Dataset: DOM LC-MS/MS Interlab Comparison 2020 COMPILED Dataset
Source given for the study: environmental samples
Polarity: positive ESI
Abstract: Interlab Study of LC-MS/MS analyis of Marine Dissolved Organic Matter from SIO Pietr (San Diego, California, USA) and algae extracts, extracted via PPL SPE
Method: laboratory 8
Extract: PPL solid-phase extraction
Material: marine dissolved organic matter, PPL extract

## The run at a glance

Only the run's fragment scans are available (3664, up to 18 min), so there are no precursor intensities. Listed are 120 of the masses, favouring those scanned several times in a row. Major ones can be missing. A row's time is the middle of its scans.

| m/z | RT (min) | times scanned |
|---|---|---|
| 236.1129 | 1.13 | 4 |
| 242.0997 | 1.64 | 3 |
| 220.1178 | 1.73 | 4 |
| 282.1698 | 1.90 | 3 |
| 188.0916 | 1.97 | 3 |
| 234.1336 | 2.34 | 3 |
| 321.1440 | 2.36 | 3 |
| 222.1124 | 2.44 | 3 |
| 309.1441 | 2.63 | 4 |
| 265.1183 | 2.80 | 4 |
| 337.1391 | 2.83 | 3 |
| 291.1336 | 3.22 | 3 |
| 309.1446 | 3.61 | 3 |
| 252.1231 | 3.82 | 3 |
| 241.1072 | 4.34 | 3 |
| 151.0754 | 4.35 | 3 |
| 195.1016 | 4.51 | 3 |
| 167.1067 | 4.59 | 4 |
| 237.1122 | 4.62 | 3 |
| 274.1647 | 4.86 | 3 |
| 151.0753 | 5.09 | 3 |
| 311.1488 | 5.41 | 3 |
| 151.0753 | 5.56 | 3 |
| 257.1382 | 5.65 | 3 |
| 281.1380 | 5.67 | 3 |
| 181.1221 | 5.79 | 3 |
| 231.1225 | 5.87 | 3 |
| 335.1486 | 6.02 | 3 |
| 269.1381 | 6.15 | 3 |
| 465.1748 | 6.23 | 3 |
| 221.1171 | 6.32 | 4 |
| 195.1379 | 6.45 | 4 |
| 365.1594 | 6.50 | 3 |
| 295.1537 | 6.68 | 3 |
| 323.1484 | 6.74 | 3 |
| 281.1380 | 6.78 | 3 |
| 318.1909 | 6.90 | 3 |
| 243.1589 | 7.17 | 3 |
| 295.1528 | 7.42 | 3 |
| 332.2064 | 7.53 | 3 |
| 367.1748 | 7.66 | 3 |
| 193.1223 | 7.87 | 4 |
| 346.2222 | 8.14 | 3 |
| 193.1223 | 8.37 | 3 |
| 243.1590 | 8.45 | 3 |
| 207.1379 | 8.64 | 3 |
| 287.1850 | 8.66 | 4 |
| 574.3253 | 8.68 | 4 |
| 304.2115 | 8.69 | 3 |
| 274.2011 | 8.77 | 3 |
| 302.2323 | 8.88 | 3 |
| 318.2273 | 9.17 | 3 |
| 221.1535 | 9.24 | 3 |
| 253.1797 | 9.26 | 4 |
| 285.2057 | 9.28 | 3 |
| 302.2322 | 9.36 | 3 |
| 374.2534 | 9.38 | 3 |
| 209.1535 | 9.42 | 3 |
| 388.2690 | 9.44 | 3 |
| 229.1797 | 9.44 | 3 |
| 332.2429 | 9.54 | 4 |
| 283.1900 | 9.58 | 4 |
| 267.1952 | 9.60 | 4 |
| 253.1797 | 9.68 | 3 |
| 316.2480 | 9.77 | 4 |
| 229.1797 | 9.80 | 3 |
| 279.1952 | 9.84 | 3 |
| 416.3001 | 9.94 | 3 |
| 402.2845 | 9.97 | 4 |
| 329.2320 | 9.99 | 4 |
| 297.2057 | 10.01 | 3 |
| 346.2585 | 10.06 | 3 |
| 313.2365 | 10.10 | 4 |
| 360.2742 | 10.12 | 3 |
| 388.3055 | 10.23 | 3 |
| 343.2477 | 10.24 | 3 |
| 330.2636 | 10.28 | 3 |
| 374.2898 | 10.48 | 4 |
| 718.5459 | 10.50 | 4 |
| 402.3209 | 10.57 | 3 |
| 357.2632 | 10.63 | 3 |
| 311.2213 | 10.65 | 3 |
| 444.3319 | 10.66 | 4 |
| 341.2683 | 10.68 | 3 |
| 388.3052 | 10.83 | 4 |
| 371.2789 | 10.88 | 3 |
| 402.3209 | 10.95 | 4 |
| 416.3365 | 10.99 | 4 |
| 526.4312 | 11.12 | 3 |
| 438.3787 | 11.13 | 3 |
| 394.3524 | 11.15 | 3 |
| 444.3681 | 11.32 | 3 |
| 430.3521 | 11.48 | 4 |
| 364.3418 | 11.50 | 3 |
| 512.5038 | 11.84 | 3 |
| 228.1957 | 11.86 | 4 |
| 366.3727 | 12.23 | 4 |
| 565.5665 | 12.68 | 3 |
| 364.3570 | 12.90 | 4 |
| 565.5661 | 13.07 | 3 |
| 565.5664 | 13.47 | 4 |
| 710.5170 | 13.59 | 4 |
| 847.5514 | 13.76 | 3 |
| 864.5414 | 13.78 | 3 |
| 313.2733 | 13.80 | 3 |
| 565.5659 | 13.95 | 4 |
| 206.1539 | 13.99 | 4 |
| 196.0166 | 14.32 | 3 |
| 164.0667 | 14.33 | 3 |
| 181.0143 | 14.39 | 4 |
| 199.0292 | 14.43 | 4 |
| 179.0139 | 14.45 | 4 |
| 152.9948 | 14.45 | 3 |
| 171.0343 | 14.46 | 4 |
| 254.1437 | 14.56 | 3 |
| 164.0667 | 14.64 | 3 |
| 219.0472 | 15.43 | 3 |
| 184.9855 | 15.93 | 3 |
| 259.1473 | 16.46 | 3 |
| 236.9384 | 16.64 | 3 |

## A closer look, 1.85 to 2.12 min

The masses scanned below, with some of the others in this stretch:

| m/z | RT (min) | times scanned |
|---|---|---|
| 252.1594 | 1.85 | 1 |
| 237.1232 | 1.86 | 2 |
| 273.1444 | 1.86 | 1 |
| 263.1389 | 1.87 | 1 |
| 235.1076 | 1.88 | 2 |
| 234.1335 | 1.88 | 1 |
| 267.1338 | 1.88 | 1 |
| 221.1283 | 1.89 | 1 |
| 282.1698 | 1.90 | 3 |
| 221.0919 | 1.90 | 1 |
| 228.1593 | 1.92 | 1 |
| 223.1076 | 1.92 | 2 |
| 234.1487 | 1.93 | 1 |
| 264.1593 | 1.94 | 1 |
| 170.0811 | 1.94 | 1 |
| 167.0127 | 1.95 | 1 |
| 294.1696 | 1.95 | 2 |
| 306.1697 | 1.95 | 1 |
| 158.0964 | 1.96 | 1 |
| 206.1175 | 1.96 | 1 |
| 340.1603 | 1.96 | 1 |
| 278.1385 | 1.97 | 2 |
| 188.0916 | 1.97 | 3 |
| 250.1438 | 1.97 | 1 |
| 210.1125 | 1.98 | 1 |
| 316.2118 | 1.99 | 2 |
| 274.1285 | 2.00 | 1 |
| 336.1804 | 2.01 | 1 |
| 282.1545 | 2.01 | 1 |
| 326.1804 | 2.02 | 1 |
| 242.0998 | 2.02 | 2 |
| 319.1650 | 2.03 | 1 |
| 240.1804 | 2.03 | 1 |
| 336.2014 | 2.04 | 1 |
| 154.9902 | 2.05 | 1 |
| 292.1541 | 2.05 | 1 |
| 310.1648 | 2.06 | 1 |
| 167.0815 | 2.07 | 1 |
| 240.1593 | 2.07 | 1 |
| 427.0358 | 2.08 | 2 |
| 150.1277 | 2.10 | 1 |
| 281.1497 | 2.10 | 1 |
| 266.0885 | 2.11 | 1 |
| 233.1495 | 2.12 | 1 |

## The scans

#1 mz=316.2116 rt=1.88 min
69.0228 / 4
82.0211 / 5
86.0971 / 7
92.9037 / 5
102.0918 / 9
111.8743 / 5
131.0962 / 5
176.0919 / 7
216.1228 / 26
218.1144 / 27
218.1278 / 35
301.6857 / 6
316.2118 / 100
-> Likely formula C16H29NO5 ([M+H]+, ion C16H30NO5+). A better scan would help confirm this. Confidence 0.79.
Fragment ions:
- 316.2118 precursor
- 216.1228 C10H18NO4+
- 176.0919 C7H14NO4+
- 102.0918 C5H12NO+
- 86.0971 C5H12N+
Chance of each structure for C16H29NO5 [M+H]+:
- COC(=O)CCC(=O)OCCN1C(C)(C)CC(O)CC1(C)C 0.10
- C=C(CC(=O)OC)OOCCN1C(C)(C)CC(O)CC1(C)C 0.07
- none of these 0.83

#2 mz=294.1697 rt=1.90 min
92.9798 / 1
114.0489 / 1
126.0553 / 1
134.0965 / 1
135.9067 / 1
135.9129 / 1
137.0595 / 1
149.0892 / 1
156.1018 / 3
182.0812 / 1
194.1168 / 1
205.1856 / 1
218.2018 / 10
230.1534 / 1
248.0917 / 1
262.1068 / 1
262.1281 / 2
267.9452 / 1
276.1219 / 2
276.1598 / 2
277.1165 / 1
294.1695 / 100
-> Tentative composition C16H24NO4+.

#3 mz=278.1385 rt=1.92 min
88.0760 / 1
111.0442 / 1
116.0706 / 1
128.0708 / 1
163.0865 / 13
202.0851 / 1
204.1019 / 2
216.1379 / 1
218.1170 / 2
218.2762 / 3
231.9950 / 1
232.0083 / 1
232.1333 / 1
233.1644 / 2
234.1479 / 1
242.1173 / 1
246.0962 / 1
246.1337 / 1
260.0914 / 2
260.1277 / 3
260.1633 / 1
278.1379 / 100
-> Tentative composition C15H20NO4+. A better scan would help confirm this.

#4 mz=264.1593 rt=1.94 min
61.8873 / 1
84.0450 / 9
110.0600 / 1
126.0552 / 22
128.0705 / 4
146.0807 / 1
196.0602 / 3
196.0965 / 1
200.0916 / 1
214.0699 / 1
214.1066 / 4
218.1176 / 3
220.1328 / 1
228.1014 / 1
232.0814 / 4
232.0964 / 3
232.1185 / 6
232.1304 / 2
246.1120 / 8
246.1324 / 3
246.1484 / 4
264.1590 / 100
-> Tentative composition C15H22NO3+. A better scan would help confirm this. Confidence 0.87.
Fragment ions:
- 264.1590 precursor
- 220.1328 C13H18NO2+ loss of C2H4O
- 218.1176 C13H16NO2+ loss of C2H6O
- 196.0965 C10H14NO3+ loss of C5H8
- 146.0807 C6H12NO3+
- 128.0705 C6H10NO2+
- 126.0552 C6H8NO2+
- 110.0600 C6H8NO+
- 84.0450 C4H6NO+

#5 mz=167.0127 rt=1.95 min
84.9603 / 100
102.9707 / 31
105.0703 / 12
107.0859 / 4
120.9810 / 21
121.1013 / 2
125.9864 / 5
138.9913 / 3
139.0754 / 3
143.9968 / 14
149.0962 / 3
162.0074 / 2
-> Reads as inorganic or metal-containing ion. Confidence 0.80.

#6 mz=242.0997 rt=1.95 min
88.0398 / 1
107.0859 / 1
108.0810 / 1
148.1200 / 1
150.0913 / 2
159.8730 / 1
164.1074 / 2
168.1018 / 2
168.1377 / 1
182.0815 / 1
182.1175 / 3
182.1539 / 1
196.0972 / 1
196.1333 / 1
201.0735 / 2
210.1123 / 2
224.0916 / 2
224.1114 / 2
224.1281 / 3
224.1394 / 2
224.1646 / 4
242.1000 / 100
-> Composition C9H17NNaO5+; not identified further. Another ion of the same compound would help confirm this.

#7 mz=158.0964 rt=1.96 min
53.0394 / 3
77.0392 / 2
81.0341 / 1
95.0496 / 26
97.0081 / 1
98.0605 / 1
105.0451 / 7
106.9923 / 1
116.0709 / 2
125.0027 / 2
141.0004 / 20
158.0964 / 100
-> By mass alone: 77.0392 C6H5+.

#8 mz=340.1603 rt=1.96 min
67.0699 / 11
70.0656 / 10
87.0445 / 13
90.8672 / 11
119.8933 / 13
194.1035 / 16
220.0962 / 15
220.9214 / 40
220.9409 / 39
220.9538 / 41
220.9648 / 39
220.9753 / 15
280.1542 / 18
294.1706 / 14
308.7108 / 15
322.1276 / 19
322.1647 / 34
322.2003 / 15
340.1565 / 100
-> Tentative composition C13H26NO9+. Another ion of the same compound would help confirm this.

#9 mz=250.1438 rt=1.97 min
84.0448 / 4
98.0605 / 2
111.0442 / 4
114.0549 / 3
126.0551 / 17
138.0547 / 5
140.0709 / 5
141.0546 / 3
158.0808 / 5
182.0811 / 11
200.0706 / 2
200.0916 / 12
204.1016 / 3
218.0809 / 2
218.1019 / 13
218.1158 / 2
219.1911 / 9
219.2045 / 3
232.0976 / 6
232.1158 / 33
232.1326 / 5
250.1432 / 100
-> Composition C14H20NO3+; not identified further.

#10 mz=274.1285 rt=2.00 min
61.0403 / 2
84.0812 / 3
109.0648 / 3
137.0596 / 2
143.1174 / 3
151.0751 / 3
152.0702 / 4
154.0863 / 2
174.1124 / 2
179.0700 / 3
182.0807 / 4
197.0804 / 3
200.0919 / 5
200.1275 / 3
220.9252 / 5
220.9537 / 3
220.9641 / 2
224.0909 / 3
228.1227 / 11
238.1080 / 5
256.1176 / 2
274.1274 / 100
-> Neutral losses: H2O to 256.1176, 2 H2O to 238.1080, CH2O2 to 228.1227. By mass alone: 174.1124 C8H16NO3+, 154.0863 C8H12NO2+, 109.0648 C7H9O+, 84.0812 C5H10N+.

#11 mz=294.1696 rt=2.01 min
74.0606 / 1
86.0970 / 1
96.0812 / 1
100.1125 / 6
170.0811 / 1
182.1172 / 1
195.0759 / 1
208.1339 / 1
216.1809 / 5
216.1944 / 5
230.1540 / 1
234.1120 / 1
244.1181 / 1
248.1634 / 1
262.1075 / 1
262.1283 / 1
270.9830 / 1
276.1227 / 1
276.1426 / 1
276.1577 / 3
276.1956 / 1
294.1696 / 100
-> Tentative composition C16H24NO4+.

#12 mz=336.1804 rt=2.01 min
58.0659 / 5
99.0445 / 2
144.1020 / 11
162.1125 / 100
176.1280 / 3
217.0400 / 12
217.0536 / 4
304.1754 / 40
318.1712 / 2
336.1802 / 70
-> By mass alone: 162.1125 C7H16NO3+, 144.1020 C7H14NO2+.

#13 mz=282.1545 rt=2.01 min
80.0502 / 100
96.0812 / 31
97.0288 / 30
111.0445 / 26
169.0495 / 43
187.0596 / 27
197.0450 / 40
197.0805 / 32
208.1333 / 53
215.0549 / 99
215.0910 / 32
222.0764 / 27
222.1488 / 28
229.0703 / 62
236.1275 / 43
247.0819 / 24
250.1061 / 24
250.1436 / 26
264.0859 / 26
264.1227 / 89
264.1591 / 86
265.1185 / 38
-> Tentative composition C11H24NO7+. Another ion of the same compound would help confirm this.

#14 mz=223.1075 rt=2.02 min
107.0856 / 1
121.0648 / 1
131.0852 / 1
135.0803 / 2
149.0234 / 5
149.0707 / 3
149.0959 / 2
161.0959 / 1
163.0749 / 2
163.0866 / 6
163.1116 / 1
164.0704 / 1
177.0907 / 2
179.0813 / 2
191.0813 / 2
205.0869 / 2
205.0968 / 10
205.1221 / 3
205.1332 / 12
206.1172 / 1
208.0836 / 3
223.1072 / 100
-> Likely formula C11H14N2O3 ([M+H]+, ion C11H15N2O3+). Confidence 0.77.
Fragment ions:
- 223.1072 precursor
- 205.0968 C11H13N2O2+ loss of H2O
- 191.0813 C10H11N2O2+ loss of CH4O
- 179.0813 C9H11N2O2+ loss of C2H4O
- 164.0704 C9H10NO2+ loss of C2H5NO
- 163.0866 C9H11N2O+ loss of C2H4O2
- 163.0749 C10H11O2+ loss of CH4N2O
- 149.0959 C10H13O+ loss of CH2N2O2
- 149.0707 C8H9N2O+ loss of C3H6O2
- 149.0234 C8H5O3+ loss of C3H10N2
- 135.0803 C9H11O+ loss of C2H4N2O2
- 131.0852 C10H11+ loss of CH4N2O3
- 121.0648 C8H9O+
- 107.0856 C8H11+

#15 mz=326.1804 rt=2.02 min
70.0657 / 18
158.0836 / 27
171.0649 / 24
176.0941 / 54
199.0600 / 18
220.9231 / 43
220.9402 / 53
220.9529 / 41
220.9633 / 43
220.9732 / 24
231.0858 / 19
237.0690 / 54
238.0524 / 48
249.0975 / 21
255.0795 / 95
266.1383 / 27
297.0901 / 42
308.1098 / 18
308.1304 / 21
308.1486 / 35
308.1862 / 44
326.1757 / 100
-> By mass alone: 70.0657 C4H8N+.

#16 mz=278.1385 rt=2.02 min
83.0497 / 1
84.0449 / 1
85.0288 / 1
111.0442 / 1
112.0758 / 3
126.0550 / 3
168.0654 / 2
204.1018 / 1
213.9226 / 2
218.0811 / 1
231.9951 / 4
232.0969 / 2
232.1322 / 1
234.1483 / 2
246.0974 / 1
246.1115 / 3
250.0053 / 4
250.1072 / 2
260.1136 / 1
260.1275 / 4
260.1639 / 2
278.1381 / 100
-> Tentative composition C15H20NO4+.

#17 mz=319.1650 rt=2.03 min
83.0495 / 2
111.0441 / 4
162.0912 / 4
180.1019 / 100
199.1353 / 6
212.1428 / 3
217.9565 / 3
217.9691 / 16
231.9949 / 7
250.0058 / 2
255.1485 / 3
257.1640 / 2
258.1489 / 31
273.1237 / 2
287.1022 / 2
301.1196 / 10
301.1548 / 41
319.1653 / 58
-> Likely formula C17H22N2O4 ([M+H]+, ion C17H23N2O4+). Confidence 0.86. Likely class: Pyrroles.
Fragment ions:
- 319.1653 precursor
- 301.1548 C17H21N2O3+ loss of H2O
- 258.1489 C16H20NO2+ loss of CH3NO2
- 180.1019 C10H14NO2+
Chance of each structure for C17H22N2O4 [M+H]+:
- Cc1c(C(=O)O)[nH]c(C(C)(C)c2[nH]c(C(=O)O)c(C)c2C)c1C 0.15
- none of these 0.85

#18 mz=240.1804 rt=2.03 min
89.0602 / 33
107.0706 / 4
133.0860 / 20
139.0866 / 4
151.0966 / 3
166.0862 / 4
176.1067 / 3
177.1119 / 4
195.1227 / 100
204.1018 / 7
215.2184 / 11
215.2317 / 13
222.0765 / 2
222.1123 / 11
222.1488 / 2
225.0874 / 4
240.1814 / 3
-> Likely formula C10H22O5 ([M+NH4]+, ion C10H26NO5+). Confidence 0.81. Likely class: Organooxygen compounds.
Fragment ions:
- 240.1814 precursor
- 195.1227 C8H19O5+ loss of C2H7N
- 89.0602 C4H9O2+
Chance of each structure for C10H22O5 [M+NH4]+:
- 3,6,9,12-Tetraoxatetradecan-1-ol, CCOCCOCCOCCOCCO 0.49
- none of these 0.51

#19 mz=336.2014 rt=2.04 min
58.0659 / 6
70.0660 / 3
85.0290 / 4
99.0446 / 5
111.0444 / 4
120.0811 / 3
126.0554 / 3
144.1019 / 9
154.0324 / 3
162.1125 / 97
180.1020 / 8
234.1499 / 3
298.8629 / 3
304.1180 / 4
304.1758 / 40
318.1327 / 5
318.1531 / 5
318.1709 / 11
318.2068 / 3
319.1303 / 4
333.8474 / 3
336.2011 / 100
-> Tentative composition C15H30NO7+. Confidence 0.78.
Fragment ions:
- 336.2011 precursor
- 304.1758 C14H26NO6+ loss of CH4O
- 180.1020 C10H14NO2+
- 162.1125 C7H16NO3+
- 144.1019 C7H14NO2+
- 111.0444 C6H7O2+
- 99.0446 C5H7O2+
- 85.0290 C4H5O2+
- 58.0659 C3H8N+

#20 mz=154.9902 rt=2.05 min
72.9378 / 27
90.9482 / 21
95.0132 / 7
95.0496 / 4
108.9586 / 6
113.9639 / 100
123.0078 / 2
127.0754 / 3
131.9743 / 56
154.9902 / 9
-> Reads as inorganic or metal-containing ion. Confidence 0.80.

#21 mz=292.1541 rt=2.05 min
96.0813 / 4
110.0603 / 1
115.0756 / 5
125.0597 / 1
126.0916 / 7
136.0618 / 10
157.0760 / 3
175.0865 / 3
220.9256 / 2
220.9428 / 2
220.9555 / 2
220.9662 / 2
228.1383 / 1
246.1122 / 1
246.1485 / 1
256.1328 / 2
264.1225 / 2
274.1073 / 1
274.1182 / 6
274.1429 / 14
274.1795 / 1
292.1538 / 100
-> Tentative composition C16H22NO4+.

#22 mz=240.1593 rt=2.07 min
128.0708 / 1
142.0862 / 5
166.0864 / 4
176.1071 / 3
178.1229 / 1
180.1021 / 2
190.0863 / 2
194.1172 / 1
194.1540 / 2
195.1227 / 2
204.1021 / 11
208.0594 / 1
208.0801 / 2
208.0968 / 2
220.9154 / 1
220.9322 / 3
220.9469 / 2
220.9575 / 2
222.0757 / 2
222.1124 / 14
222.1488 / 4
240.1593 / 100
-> Tentative composition C13H22NO3+.

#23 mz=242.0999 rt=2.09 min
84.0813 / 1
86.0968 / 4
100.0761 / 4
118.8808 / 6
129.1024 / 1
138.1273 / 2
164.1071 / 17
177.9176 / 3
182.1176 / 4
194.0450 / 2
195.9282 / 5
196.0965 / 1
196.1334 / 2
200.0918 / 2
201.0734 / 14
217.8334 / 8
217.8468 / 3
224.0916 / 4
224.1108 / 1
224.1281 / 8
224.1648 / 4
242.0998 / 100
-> Composition C9H17NNaO5+; not identified further. Another ion of the same compound would help confirm this.

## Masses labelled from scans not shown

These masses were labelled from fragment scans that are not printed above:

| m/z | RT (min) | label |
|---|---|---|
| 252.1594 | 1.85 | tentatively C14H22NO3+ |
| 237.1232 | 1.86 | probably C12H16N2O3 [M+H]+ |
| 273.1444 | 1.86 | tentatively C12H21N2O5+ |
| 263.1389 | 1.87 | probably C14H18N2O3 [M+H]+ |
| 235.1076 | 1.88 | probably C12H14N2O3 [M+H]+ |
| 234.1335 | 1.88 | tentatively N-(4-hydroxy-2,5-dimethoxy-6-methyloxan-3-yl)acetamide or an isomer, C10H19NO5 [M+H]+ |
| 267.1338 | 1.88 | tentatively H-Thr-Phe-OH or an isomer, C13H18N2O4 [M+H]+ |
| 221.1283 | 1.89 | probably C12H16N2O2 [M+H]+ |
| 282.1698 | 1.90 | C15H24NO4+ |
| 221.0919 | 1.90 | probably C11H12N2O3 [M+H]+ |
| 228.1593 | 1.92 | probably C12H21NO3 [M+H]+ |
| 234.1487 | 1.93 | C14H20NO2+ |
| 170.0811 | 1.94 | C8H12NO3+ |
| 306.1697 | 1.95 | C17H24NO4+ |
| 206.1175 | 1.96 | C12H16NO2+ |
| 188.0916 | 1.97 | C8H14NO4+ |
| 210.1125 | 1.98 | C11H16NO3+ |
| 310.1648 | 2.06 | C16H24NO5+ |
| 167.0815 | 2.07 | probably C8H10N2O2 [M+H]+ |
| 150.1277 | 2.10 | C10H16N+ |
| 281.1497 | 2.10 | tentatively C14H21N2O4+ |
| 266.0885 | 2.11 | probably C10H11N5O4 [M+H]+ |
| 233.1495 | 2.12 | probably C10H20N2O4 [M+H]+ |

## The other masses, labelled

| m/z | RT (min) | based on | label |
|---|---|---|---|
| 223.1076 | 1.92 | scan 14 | probably C11H14N2O3 [M+H]+ |
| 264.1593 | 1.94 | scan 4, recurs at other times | tentatively C15H22NO3+ (perhaps background, or a peak's tail) |
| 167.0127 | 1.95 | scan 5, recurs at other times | probably an inorganic or metal-containing ion (perhaps background, or a peak's tail) |
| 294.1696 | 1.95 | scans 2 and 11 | tentatively C16H24NO4+ |
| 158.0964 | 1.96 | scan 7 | not assigned |
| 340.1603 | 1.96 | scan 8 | tentatively C13H26NO9+ |
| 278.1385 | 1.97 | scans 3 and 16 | tentatively C15H20NO4+ |
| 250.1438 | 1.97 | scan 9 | probably C14H20NO3+ |
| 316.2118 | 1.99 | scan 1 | probably C16H29NO5 [M+H]+ |
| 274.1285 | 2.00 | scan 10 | not assigned |
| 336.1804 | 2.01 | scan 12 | not assigned |
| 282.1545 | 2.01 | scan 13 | tentatively C11H24NO7+ |
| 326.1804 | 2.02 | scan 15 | not assigned |
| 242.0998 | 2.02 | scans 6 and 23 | probably C9H17NNaO5+ |
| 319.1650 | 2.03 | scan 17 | probably C17H22N2O4 [M+H]+ |
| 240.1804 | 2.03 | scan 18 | probably C10H22O5 [M+NH4]+ |
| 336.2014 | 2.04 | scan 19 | tentatively C15H30NO7+ |
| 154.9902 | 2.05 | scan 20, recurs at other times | probably an inorganic or metal-containing ion (perhaps background, or a peak's tail) |
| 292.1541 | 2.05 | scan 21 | tentatively C16H22NO4+ |
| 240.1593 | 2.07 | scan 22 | tentatively C13H22NO3+ |
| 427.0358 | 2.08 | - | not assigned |